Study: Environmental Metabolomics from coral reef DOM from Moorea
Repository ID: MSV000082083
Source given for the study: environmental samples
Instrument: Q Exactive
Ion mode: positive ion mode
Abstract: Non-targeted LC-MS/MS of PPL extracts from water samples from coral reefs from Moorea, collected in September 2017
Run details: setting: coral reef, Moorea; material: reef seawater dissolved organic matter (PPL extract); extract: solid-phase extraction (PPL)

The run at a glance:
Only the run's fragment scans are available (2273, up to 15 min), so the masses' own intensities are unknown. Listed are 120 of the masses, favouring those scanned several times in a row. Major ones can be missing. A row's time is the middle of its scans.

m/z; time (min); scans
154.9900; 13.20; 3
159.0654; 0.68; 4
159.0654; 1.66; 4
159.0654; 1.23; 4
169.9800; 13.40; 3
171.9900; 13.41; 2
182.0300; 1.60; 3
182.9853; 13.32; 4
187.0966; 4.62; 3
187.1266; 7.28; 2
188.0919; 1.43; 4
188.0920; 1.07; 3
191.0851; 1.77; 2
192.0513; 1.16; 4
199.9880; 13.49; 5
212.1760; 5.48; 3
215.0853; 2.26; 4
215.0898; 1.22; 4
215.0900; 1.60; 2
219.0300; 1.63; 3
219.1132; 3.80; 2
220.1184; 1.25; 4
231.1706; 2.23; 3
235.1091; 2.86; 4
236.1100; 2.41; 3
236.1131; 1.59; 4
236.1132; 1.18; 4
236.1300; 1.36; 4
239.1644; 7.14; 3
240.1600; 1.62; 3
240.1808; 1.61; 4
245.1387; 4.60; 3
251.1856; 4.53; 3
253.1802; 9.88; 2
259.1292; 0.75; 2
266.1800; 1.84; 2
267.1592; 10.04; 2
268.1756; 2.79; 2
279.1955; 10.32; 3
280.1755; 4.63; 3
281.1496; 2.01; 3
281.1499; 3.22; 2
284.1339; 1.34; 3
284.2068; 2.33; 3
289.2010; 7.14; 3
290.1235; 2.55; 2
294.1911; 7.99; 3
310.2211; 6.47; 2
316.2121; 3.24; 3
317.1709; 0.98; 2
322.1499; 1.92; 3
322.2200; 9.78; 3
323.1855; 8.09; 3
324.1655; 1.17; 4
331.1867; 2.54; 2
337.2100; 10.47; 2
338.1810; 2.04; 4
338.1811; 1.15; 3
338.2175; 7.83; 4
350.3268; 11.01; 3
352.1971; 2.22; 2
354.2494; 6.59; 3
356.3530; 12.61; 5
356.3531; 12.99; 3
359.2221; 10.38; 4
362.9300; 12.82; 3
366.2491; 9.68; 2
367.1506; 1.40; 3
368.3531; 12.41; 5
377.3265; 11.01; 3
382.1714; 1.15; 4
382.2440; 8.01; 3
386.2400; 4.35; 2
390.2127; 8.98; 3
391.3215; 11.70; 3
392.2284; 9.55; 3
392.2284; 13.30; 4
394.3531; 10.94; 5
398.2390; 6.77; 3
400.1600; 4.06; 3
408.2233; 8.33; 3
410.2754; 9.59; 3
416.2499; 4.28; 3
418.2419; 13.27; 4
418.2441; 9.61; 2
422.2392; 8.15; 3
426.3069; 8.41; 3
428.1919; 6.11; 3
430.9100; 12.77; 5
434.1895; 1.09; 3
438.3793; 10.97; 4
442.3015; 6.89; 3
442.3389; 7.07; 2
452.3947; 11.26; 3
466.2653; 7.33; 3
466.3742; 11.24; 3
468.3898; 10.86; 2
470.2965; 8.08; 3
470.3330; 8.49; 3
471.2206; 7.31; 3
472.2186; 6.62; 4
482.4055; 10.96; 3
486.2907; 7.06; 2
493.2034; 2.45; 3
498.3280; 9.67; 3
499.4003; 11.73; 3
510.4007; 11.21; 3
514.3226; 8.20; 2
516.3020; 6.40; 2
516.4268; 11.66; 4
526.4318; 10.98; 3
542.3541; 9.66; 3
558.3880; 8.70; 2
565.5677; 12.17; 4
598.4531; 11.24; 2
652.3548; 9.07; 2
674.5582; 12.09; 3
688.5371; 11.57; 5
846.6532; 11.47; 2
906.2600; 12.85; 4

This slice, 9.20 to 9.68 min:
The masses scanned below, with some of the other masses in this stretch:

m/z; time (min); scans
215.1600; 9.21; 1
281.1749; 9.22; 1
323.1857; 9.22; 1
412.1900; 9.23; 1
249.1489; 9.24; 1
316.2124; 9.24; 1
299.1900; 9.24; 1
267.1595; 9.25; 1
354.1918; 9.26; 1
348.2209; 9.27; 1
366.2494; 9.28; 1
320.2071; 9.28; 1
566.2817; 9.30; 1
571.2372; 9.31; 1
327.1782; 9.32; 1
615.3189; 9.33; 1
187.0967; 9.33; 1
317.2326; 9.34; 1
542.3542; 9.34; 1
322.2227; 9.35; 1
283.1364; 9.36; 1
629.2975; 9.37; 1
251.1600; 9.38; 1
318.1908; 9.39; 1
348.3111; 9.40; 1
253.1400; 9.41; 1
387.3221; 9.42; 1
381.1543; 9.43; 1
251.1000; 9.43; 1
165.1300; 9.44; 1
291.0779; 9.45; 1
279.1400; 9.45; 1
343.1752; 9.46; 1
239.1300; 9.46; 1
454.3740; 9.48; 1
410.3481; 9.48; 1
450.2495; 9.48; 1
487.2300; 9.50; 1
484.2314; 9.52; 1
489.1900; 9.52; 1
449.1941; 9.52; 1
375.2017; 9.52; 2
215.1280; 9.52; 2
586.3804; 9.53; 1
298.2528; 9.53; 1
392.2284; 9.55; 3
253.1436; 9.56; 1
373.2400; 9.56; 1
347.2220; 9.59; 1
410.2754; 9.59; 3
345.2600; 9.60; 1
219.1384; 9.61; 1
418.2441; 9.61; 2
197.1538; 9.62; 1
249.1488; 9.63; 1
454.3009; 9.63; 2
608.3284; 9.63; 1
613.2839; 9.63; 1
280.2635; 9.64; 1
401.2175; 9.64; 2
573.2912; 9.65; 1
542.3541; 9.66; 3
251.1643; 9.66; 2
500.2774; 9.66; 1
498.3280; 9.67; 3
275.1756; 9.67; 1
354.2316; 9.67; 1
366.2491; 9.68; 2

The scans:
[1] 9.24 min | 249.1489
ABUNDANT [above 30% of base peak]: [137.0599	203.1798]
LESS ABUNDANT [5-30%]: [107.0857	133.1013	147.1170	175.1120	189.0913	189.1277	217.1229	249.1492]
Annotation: The ion is C15H21O3+.
Assigned peaks: 107.0857 C8H11+ loss of C7H10O3; 133.1013 C10H13+ loss of C5H8O3; 137.0599 C8H9O2+ loss of C7H12O; 147.1170 C11H15+ loss of C4H6O3; 175.1120 C12H15O+ loss of C3H6O2; 189.0913 C12H13O2+ loss of C3H8O; 189.1277 C13H17O+ loss of C2H4O2; 217.1229 C14H17O2+ loss of CH4O; 249.1492 precursor

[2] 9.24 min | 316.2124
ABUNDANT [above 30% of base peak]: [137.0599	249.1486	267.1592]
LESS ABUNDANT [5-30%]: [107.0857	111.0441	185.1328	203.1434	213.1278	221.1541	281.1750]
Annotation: Ion C16H30NO5+, likely [M+NH4]+ of C16H26O5; structure open.
Chance of each structure for C16H26O5 [M+NH4]+: 9-(2-methoxy-3,4-dimethyl-5-oxofuran-2-yl)nonanoic acid, COC1(CCCCCCCCC(=O)O)OC(=O)C(C)=C1C (in silico) (10%); other (90%)
Assigned peaks: 107.0857 C8H11+; 111.0441 C6H7O2+; 137.0599 C8H9O2+; 185.1328 C14H17+; 203.1434 C14H19O+; 213.1278 C15H17O+; 221.1541 C14H21O2+; 249.1486 C15H21O3+; 267.1592 C15H23O4+; 281.1750 C16H25O4+ loss of H2O + NH3

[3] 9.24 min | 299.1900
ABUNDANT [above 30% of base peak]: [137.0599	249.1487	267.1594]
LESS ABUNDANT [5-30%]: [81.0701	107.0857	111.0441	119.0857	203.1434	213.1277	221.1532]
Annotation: Low-mass fragments fit 119.0857 C9H11+, 107.0857 C8H11+, 81.0701 C6H9+.

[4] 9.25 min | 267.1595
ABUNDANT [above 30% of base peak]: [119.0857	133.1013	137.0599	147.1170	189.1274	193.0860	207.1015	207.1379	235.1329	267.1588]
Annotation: The ion is C15H23O4+.
Assigned peaks: 119.0857 C9H11+ loss of C6H12O4; 133.1013 C10H13+ loss of C5H10O4; 137.0599 C8H9O2+ loss of C7H14O2; 147.1170 C11H15+ loss of C4H8O4; 189.1274 C13H17O+ loss of C2H6O3; 193.0860 C11H13O3+ loss of C4H10O; 207.1015 C12H15O3+ loss of C3H8O; 207.1379 C13H19O2+ loss of C2H4O2; 235.1329 C14H19O3+ loss of CH4O; 267.1588 precursor

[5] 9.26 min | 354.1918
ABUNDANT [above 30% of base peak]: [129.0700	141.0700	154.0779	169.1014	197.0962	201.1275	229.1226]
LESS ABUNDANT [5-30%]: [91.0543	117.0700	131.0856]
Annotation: Level 3: related to the [M+NH4]+ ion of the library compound, C=C(C)C(=O)OC1CC(CO)CCCC(CO)=CC2OC(=O)C(=C)C21, with -CH2 (-14.0157 Da). Ion C18H28NO6+, neutral C18H24O6. The formula is firmer than the structure.
Assigned peaks: 91.0543 C7H7+; 117.0700 C9H9+; 129.0700 C10H9+; 131.0856 C10H11+; 141.0700 C11H9+; 154.0779 C12H10+•; 169.1014 C13H13+; 201.1275 C14H17O+ loss of C4H11NO5; 229.1226 C15H17O2+

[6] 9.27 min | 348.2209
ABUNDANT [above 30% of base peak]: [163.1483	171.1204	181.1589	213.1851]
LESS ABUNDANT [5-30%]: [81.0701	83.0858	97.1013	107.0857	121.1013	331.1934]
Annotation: The ion is C17H34NO4S+.
Assigned peaks: 81.0701 C6H9+; 83.0858 C6H11+; 97.1013 C7H13+; 107.0857 C8H11+; 121.1013 C9H13+; 163.1483 C12H19+; 171.1204 C10H19S+ loss of C7H15NO4; 181.1589 C12H21O+ loss of C5H13NO3S; 213.1851 C13H25O2+ loss of C4H9NO2S; 331.1934 C17H31O4S+ loss of NH3

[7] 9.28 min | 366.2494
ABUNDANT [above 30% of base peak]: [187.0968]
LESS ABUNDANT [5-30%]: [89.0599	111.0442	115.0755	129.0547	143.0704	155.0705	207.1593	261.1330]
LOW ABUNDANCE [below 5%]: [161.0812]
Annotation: Ion C17H36NO7+, likely [M+NH4]+ of C17H32O7; structure open.
Chance of each structure for C17H32O7 [M+NH4]+: CCCCOCCOCCOCCOC(=O)CCCCC(=O)OC (in silico) (15%); other (85%)
Assigned peaks: 89.0599 C4H9O2+; 111.0442 C6H7O2+; 115.0755 C6H11O2+; 129.0547 C6H9O3+; 143.0704 C7H11O3+; 155.0705 C8H11O3+; 161.0812 C7H13O4+; 187.0968 C9H15O4+; 207.1593 C10H23O4+ loss of C7H13NO3

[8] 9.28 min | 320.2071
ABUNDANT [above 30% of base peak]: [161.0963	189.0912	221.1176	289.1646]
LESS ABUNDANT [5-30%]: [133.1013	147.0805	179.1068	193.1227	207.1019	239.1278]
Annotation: The ion is C15H30NO6+.
Assigned peaks: 133.1013 C10H13+; 147.0805 C10H11O+; 161.0963 C11H13O+; 189.0912 C12H13O2+; 193.1227 C12H17O2+; 207.1019 C12H15O3+; 221.1176 C13H17O3+; 239.1278 C13H19O4+; 289.1646 C14H25O6+ loss of CH5N

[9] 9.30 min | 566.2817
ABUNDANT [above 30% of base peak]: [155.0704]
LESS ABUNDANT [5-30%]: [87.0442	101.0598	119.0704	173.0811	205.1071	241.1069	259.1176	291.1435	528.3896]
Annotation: Ion C25H44NO13+, likely [M+NH4]+ of C25H40O13; structure open. Likely class: Carboxylic acids and derivatives.
Chance of each structure for C25H40O13 [M+NH4]+: COC(=O)CC(C)OC(=O)CC(C)OC(=O)CC(C)OC(=O)CC(C)OC(=O)CC(C)OC(=O)CC(C)O (in silico) (16%); other (84%)
Assigned peaks: 87.0442 C4H7O2+; 101.0598 C5H9O2+; 119.0704 C5H11O3+; 155.0704 C8H11O3+; 173.0811 C8H13O4+; 205.1071 C9H17O5+; 241.1069 C12H17O5+; 259.1176 C12H19O6+; 291.1435 C13H23O7+

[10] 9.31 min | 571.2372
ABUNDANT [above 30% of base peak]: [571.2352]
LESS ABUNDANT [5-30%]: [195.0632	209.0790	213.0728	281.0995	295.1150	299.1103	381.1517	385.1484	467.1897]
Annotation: Appears at about the same time as scan 9, and the two masses fit one molecule, C25H40O13, as [M+NH4]+ there and [M+Na]+ here. Going by this scan only: Not annotated.

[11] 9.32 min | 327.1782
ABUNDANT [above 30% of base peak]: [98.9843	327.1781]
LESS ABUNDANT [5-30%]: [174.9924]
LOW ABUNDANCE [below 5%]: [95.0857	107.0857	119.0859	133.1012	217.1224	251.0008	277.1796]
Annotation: Tentatively 6-oxo-6-[2-(2-pentoxyethoxy)ethoxy]hexanoic acid, CCCCCOCCOCCOC(=O)CCCCC(=O)O or a related isomer (C15H28O6, [M+Na]+). This ion alone may not settle the call.

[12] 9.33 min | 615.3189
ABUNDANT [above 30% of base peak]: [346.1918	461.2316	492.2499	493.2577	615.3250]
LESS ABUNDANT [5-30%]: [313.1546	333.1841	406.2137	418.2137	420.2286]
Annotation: Ion C35H43N4O6+, likely [M+H]+ of C35H42N4O6; structure open. Likely class: Tetrapyrroles and derivatives.
Assigned peaks: 313.1546 C18H21N2O3+; 333.1841 C21H23N3O+•; 346.1918 C22H24N3O+; 406.2137 C24H28N3O3+; 418.2137 C25H28N3O3+ loss of C10H15NO3; 420.2286 C25H30N3O3+ loss of C10H13NO3; 492.2499 C28H34N3O5+ loss of C7H9NO; 615.3250 precursor

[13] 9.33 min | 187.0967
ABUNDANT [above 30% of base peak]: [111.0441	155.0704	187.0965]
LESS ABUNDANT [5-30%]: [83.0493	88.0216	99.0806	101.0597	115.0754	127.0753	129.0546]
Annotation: Ion C9H15O4+, likely [M+H]+ of C9H14O4; structure open.
Assigned peaks: 83.0493 C5H7O+ loss of C4H8O3; 99.0806 C6H11O+ loss of C3H4O3; 101.0597 C5H9O2+ loss of C4H6O2; 111.0441 C6H7O2+ loss of C3H8O2; 115.0754 C6H11O2+ loss of C3H4O2; 127.0753 C7H11O2+ loss of C2H4O2; 129.0546 C6H9O3+ loss of C3H6O; 155.0704 C8H11O3+ loss of CH4O; 187.0965 precursor

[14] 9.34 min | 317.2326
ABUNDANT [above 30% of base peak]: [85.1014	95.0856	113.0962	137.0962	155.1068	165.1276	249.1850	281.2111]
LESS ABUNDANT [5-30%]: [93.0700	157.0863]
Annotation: Ion C17H33O5+, likely [M+H]+ of C17H32O5; structure open.
Assigned peaks: 85.1014 C6H13+; 93.0700 C7H9+; 95.0856 C7H11+; 113.0962 C7H13O+; 137.0962 C9H13O+; 155.1068 C9H15O2+ loss of C8H18O3; 157.0863 C8H13O3+ loss of C9H20O2; 165.1276 C11H17O+; 249.1850 C16H25O2+; 281.2111 C17H29O3+ loss of 2 H2O

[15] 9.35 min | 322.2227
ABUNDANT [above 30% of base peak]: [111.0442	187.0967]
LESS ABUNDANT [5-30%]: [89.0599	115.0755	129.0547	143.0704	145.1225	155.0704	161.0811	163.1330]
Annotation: Elutes with scan 11, and the two masses fit one molecule, C15H28O6, as [M+Na]+ there and [M+NH4]+ here. So this ion is probably C15H32NO6+.
Assigned peaks: 89.0599 C4H9O2+; 111.0442 C6H7O2+; 115.0755 C6H11O2+; 129.0547 C6H9O3+; 143.0704 C7H11O3+; 145.1225 C8H17O2+ loss of C7H15NO4; 155.0704 C8H11O3+; 161.0811 C7H13O4+ loss of C8H19NO2; 163.1330 C8H19O3+ loss of C7H13NO3

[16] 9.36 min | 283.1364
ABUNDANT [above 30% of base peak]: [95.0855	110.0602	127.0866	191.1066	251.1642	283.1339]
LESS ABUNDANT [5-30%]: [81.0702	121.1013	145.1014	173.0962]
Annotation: Ion C15H23O3S+, likely [M+H]+ of C15H22O3S; structure open. A better scan would help confirm this.
Chance of each structure for C15H22O3S [M+H]+: CCC=CCC1C(=O)C=C(SCC)C1CC(=O)OC (9%); COC(=O)C=CC1C2C3(CCC(C)C12C)OCCS3 (6%); CCC(=O)OCCSC(=O)C1=CCC2CC1C2(C)C (3%); other (82%)
Assigned peaks: 81.0702 C6H9+; 95.0855 C7H11+ loss of C8H12O3S; 121.1013 C9H13+ loss of C6H10O3S; 145.1014 C11H13+ loss of C4H10O3S; 173.0962 C12H13O+; 191.1066 C12H15O2+ loss of C3H8OS; 251.1642 C15H23O3+ loss of S; 283.1339 precursor

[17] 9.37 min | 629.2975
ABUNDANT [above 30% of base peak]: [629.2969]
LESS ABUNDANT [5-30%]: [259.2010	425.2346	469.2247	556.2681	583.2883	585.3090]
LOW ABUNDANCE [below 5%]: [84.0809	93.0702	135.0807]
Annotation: Tentative composition C35H41N4O7+. A better scan would help confirm this.
Assigned peaks: 84.0809 C5H10N+; 93.0702 C7H9+; 135.0807 C9H11O+; 259.2010 C13H27N2O3+; 425.2346 C27H29N4O+; 469.2247 C28H29N4O3+ loss of C7H12O4; 556.2681 C32H36N4O5+•; 585.3090 C34H41N4O5+ loss of CO2; 629.2969 precursor

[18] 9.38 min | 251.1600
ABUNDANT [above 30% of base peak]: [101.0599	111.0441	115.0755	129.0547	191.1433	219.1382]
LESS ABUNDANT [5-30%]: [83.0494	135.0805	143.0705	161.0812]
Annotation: Low-mass fragments fit 161.0812 C7H13O4+, 143.0705 C7H11O3+, 129.0547 C6H9O3+, 115.0755 C6H11O2+, 101.0599 C5H9O2+, 83.0494 C5H7O+.

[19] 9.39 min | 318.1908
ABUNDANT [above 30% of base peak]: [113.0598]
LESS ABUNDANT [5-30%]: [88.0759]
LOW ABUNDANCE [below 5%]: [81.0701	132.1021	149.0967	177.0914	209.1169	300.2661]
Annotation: Ion C15H28NO6+, likely [M+NH4]+ of C15H24O6; structure open.
Assigned peaks: 113.0598 C6H9O2+

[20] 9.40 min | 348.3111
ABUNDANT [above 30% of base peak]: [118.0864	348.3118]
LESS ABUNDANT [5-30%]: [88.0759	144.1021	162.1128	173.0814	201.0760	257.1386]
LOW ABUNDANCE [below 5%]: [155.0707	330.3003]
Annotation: Ion C19H42NO4+, likely [M+H]+ of C19H41NO4; structure open.
Chance of each structure for C19H41NO4 [M+H]+: 1-[bis(2-hydroxyethyl)amino]-3-dodecoxypropan-2-ol, CCCCCCCCCCCCOCC(O)CN(CCO)CCO (47%); other (53%)
Assigned peaks: 88.0759 C4H10NO+; 118.0864 C5H12NO2+; 144.1021 C7H14NO2+; 162.1128 C7H16NO3+ loss of C12H26O; 330.3003 C19H40NO3+ loss of H2O; 348.3118 precursor

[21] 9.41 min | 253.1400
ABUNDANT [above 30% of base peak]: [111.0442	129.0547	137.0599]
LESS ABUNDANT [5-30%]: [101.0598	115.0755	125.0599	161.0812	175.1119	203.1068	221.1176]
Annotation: Low-mass fragments fit 161.0812 C7H13O4+, 129.0547 C6H9O3+, 115.0755 C6H11O2+, 101.0598 C5H9O2+.

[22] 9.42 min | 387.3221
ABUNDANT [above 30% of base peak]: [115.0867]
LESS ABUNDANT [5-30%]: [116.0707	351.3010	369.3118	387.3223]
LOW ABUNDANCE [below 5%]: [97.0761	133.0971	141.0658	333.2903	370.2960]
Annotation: Tentatively 3-hydroxyhexadecanoyl ornithine, CCCCCCCCCCCCCC(O)CC(=O)NC(CCCN)C(=O)O or a related isomer (C21H42N2O4, [M+H]+). Likely class: Carboxylic acids and derivatives.
Assigned peaks: 115.0867 C5H11N2O+; 116.0707 C5H10NO2+; 351.3010 C21H39N2O2+ loss of 2 H2O; 369.3118 C21H41N2O3+ loss of H2O; 387.3223 precursor

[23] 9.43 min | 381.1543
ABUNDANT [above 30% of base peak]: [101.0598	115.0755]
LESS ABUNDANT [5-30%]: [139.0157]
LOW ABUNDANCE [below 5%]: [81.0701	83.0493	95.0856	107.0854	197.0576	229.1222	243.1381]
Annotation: Candidate ion formulas, none certain: C19H25O8+, score 0.52. If right, neutral C19H24O8, [M+H]+. Assuming C19H25O8+: fragment formulas: 115.0755 C6H11O2+, 101.0598 C5H9O2+.

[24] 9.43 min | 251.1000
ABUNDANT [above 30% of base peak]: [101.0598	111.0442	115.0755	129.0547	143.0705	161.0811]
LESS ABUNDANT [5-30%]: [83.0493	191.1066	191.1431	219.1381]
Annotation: Low-mass fragments fit 161.0811 C7H13O4+, 143.0705 C7H11O3+, 129.0547 C6H9O3+, 115.0755 C6H11O2+, 111.0442 C6H7O2+, 101.0598 C5H9O2+, 83.0493 C5H7O+.

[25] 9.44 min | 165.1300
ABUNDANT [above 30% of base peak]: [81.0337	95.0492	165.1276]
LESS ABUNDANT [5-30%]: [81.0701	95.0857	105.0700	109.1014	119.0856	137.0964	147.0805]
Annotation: Ion C11H17O+, likely [M+H]+ of C11H16O; structure open.
Assigned peaks: 81.0337 C5H5O+ loss of C6H12; 81.0701 C6H9+ loss of C5H8O; 95.0492 C6H7O+ loss of C5H10; 95.0857 C7H11+ loss of C4H6O; 105.0700 C8H9+ loss of C3H8O; 109.1014 C8H13+ loss of C3H4O; 119.0856 C9H11+ loss of C2H6O; 137.0964 C9H13O+ loss of C2H4; 165.1276 precursor

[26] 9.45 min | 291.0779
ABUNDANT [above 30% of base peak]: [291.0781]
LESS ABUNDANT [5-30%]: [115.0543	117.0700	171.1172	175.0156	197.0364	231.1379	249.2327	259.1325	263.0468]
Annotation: Likely metal adduct ion.

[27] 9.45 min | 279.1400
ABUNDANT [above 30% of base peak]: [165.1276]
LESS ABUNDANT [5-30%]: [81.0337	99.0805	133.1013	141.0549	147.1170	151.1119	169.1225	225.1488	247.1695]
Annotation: Low-mass fragments fit 169.1225 C10H17O2+, 165.1276 C11H17O+, 151.1119 C10H15O+, 147.1170 C11H15+, 133.1013 C10H13+, 99.0805 C6H11O+, 81.0337 C5H5O+.

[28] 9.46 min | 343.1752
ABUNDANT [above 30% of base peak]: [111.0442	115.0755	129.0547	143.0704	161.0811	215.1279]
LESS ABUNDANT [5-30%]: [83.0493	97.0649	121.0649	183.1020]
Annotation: The ion is C17H27O7+.
Assigned peaks: 83.0493 C5H7O+; 97.0649 C6H9O+; 111.0442 C6H7O2+; 115.0755 C6H11O2+; 121.0649 C8H9O+; 129.0547 C6H9O3+; 143.0704 C7H11O3+; 161.0811 C7H13O4+ loss of C10H14O3; 183.1020 C10H15O3+ loss of C7H12O4; 215.1279 C11H19O4+ loss of C6H8O3

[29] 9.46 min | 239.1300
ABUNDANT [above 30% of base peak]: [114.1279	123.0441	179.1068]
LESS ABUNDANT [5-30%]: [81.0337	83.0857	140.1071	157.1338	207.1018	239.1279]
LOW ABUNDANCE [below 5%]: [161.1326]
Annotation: Low-mass fragments fit 83.0857 C6H11+, 81.0337 C5H5O+.

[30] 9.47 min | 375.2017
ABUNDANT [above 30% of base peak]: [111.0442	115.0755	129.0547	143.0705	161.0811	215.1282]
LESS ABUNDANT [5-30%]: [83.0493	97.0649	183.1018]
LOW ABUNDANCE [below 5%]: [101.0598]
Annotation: Ion C18H31O8+, likely [M+H]+ of C18H30O8; structure open.
Chance of each structure for C18H30O8 [M+H]+: COC(=O)CCCCC(=O)OCCCCOC(=O)CCCCC(=O)OC (16%); other (84%)
Assigned peaks: 83.0493 C5H7O+; 97.0649 C6H9O+; 111.0442 C6H7O2+; 115.0755 C6H11O2+; 129.0547 C6H9O3+; 143.0705 C7H11O3+; 161.0811 C7H13O4+; 183.1018 C10H15O3+ loss of C8H16O5; 215.1282 C11H19O4+ loss of C7H12O4

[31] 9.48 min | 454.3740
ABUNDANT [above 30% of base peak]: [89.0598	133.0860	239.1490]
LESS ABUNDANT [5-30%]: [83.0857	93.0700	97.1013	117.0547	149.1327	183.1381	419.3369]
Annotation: Tentatively CCCCCCCCCCCOCCOCCOCCOCCOCCOCCO or a related isomer (C23H48O7, [M+NH4]+).
Assigned peaks: 83.0857 C6H11+; 89.0598 C4H9O2+; 93.0700 C7H9+; 97.1013 C7H13+; 117.0547 C5H9O3+; 133.0860 C6H13O3+; 149.1327 C11H17+; 183.1381 C11H19O2+; 239.1490 C10H23O6+; 419.3369 C23H47O6+ loss of H2O + NH3

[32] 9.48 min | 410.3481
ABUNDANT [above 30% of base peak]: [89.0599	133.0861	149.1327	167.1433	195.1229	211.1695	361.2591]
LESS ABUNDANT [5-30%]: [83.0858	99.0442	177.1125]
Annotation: Ion C21H48NO6+, likely [M+NH4]+ of C21H44O6; structure open.
Assigned peaks: 83.0858 C6H11+; 99.0442 C5H7O2+; 149.1327 C11H17+; 167.1433 C11H19O+; 195.1229 C8H19O5+; 211.1695 C13H23O2+

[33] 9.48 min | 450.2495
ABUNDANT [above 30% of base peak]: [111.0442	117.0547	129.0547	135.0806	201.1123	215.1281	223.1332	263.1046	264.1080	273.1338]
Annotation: Tentative composition C24H36NO7+.
Assigned peaks: 111.0442 C6H7O2+; 117.0547 C5H9O3+; 129.0547 C6H9O3+; 135.0806 C9H11O+; 201.1123 C10H17O4+; 215.1281 C11H19O4+; 223.1332 C13H19O3+; 264.1080 C10H18NO7+ loss of C14H18; 273.1338 C13H21O6+ loss of C11H15NO

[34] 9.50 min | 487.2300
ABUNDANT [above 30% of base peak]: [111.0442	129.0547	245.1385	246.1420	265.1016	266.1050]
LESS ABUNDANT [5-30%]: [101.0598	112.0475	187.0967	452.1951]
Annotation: Low-mass fragments fit 129.0547 C6H9O3+, 111.0442 C6H7O2+, 101.0598 C5H9O2+.

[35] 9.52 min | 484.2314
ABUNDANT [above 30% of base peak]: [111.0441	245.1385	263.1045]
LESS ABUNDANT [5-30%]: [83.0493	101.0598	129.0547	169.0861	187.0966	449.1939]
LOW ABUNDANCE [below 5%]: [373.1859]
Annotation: Tentative composition C22H39KNO8+. This ion alone may not settle the call.
Assigned peaks: 83.0493 C5H7O+; 101.0598 C5H9O2+; 111.0441 C6H7O2+; 129.0547 C6H9O3+; 169.0861 C9H13O3+; 187.0966 C9H15O4+; 245.1385 C12H21O5+; 263.1045 C13H20KO3+; 373.1859 C18H29O8+ loss of C4H10KN; 449.1939 C22H34KO7+ loss of H2O + NH3

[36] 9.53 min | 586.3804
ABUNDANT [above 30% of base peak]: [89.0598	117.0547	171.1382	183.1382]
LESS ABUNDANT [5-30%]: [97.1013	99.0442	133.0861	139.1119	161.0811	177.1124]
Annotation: Ion C27H56NO12+, likely [M+NH4]+ of C27H52O12; structure open.
Assigned peaks: 89.0598 C4H9O2+; 97.1013 C7H13+; 99.0442 C5H7O2+; 117.0547 C5H9O3+; 133.0861 C6H13O3+; 139.1119 C9H15O+; 161.0811 C7H13O4+; 171.1382 C10H19O2+; 177.1124 C8H17O4+; 183.1382 C11H19O2+

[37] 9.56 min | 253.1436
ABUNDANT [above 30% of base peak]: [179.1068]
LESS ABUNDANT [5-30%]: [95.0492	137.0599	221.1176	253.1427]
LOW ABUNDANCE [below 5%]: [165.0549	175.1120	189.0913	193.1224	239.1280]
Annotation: Ion C14H21O4+, likely [M+H]+ of C14H20O4; structure open.
Assigned peaks: 95.0492 C6H7O+ loss of C8H14O3; 137.0599 C8H9O2+ loss of C6H12O2; 179.1068 C11H15O2+ loss of C3H6O2; 221.1176 C13H17O3+ loss of CH4O; 253.1427 precursor

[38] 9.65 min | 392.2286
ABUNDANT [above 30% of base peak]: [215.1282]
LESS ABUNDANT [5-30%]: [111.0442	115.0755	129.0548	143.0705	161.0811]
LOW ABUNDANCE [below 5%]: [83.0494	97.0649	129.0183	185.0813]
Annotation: Comes out with scan 30, and the two masses fit one molecule, C18H30O8, as [M+H]+ there and [M+NH4]+ here. So this ion is probably C18H34NO8+.
Chance of each structure for C18H30O8 [M+NH4]+: COC(=O)CCCCC(=O)OCCCCOC(=O)CCCCC(=O)OC (27%); other (73%)
Assigned peaks: 111.0442 C6H7O2+; 115.0755 C6H11O2+; 129.0548 C6H9O3+; 143.0705 C7H11O3+; 161.0811 C7H13O4+; 215.1282 C11H19O4+ loss of C7H15NO4

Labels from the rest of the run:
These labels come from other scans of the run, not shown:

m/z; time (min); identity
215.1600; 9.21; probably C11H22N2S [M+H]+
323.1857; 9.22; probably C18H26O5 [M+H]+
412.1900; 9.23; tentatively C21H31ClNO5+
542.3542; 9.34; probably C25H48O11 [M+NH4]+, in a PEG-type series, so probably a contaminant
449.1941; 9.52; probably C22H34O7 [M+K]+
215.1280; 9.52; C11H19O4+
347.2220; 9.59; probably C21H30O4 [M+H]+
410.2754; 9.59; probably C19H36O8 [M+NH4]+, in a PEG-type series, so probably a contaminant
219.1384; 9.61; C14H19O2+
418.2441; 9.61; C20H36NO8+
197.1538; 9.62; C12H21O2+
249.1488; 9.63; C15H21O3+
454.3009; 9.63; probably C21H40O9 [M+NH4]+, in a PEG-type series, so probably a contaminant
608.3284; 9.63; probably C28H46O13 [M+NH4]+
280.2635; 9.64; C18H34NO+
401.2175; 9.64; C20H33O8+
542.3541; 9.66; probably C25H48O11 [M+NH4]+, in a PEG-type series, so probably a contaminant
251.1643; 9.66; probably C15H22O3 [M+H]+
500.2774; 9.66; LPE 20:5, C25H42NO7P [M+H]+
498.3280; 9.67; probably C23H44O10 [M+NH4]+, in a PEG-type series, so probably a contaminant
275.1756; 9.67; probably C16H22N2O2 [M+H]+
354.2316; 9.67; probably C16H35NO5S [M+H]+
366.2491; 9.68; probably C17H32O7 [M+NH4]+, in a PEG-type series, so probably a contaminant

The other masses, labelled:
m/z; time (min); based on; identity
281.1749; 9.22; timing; probably [M+H-H2O]+ of the molecule that gives 316.2124 (C16H26O5)
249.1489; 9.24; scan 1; C15H21O3+
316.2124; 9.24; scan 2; probably C16H26O5 [M+NH4]+
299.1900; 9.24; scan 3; no label
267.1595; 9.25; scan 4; C15H23O4+
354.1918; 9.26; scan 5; probably C18H24O6 [M+NH4]+
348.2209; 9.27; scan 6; C17H34NO4S+
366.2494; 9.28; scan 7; probably C17H32O7 [M+NH4]+, in a PEG-type series, so probably a contaminant
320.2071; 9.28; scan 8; C15H30NO6+
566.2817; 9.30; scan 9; probably C25H40O13 [M+NH4]+
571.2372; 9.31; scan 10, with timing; probably [M+Na]+ of the molecule that gives 566.2817 (C25H40O13)
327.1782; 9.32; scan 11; tentatively 6-oxo-6-[2-(2-pentoxyethoxy)ethoxy]hexanoic acid or an isomer, C15H28O6 [M+Na]+, usually a lab contaminant
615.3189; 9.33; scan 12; probably C35H42N4O6 [M+H]+
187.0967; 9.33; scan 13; probably C9H14O4 [M+H]+
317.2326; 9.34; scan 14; probably C17H32O5 [M+H]+
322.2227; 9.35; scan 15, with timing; probably [M+NH4]+ of the molecule that gives 327.1782 (C15H28O6), usually a lab contaminant
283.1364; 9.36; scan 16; probably C15H22O3S [M+H]+
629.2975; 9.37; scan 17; tentatively C35H41N4O7+
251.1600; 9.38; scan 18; no label
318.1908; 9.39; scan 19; probably C15H24O6 [M+NH4]+
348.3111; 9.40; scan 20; probably C19H41NO4 [M+H]+
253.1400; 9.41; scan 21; no label
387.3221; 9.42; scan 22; tentatively 3-hydroxyhexadecanoyl ornithine or an isomer, C21H42N2O4 [M+H]+
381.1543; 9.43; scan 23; no label
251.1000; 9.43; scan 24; no label
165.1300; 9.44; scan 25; probably C11H16O [M+H]+
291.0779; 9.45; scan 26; probably a metal adduct ion
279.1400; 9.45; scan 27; no label
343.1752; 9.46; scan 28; C17H27O7+
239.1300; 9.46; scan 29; no label
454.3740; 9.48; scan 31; tentatively CCCCCCCCCCCOCCOCCOCCOCCOCCOCCO or an isomer, C23H48O7 [M+NH4]+, usually a lab contaminant
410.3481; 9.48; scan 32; probably C21H44O6 [M+NH4]+
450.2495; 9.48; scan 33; tentatively C24H36NO7+
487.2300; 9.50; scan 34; no label
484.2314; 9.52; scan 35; tentatively C22H39KNO8+
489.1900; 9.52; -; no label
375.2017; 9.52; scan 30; probably C18H30O8 [M+H]+
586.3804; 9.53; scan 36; probably C27H52O12 [M+NH4]+
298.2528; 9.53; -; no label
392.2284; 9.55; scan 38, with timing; probably [M+NH4]+ of the molecule that gives 375.2017 (C18H30O8)
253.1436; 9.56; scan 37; probably C14H20O4 [M+H]+
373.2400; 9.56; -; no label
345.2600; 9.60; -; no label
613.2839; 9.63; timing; probably [M+Na]+ of the molecule that gives 608.3284 (C28H46O13)
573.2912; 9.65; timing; probably [M+H-H2O]+ of the molecule that gives 608.3284 (C28H46O13)

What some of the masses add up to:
- At 9.24 min, 2 masses probably come from one molecule, C16H26O5: 316.2124 [M+NH4]+ and 281.1749 [M+H-H2O]+.
- At 9.30 min, 2 masses probably come from one molecule, C25H40O13: 566.2817 [M+NH4]+ and 571.2372 [M+Na]+.
- At 9.32 min, 2 masses probably come from one molecule, tentatively 6-oxo-6-[2-(2-pentoxyethoxy)ethoxy]hexanoic acid or an isomer (C15H28O6), usually a lab contaminant: 327.1782 [M+Na]+ and 322.2227 [M+NH4]+.
- At 9.52 min, 2 masses probably come from one molecule, C18H30O8: 375.2017 [M+H]+ and 392.2284 [M+NH4]+.
- At 9.63 min, 3 masses probably come from one molecule, C28H46O13: 608.3284 [M+NH4]+, 613.2839 [M+Na]+ and 573.2912 [M+H-H2O]+.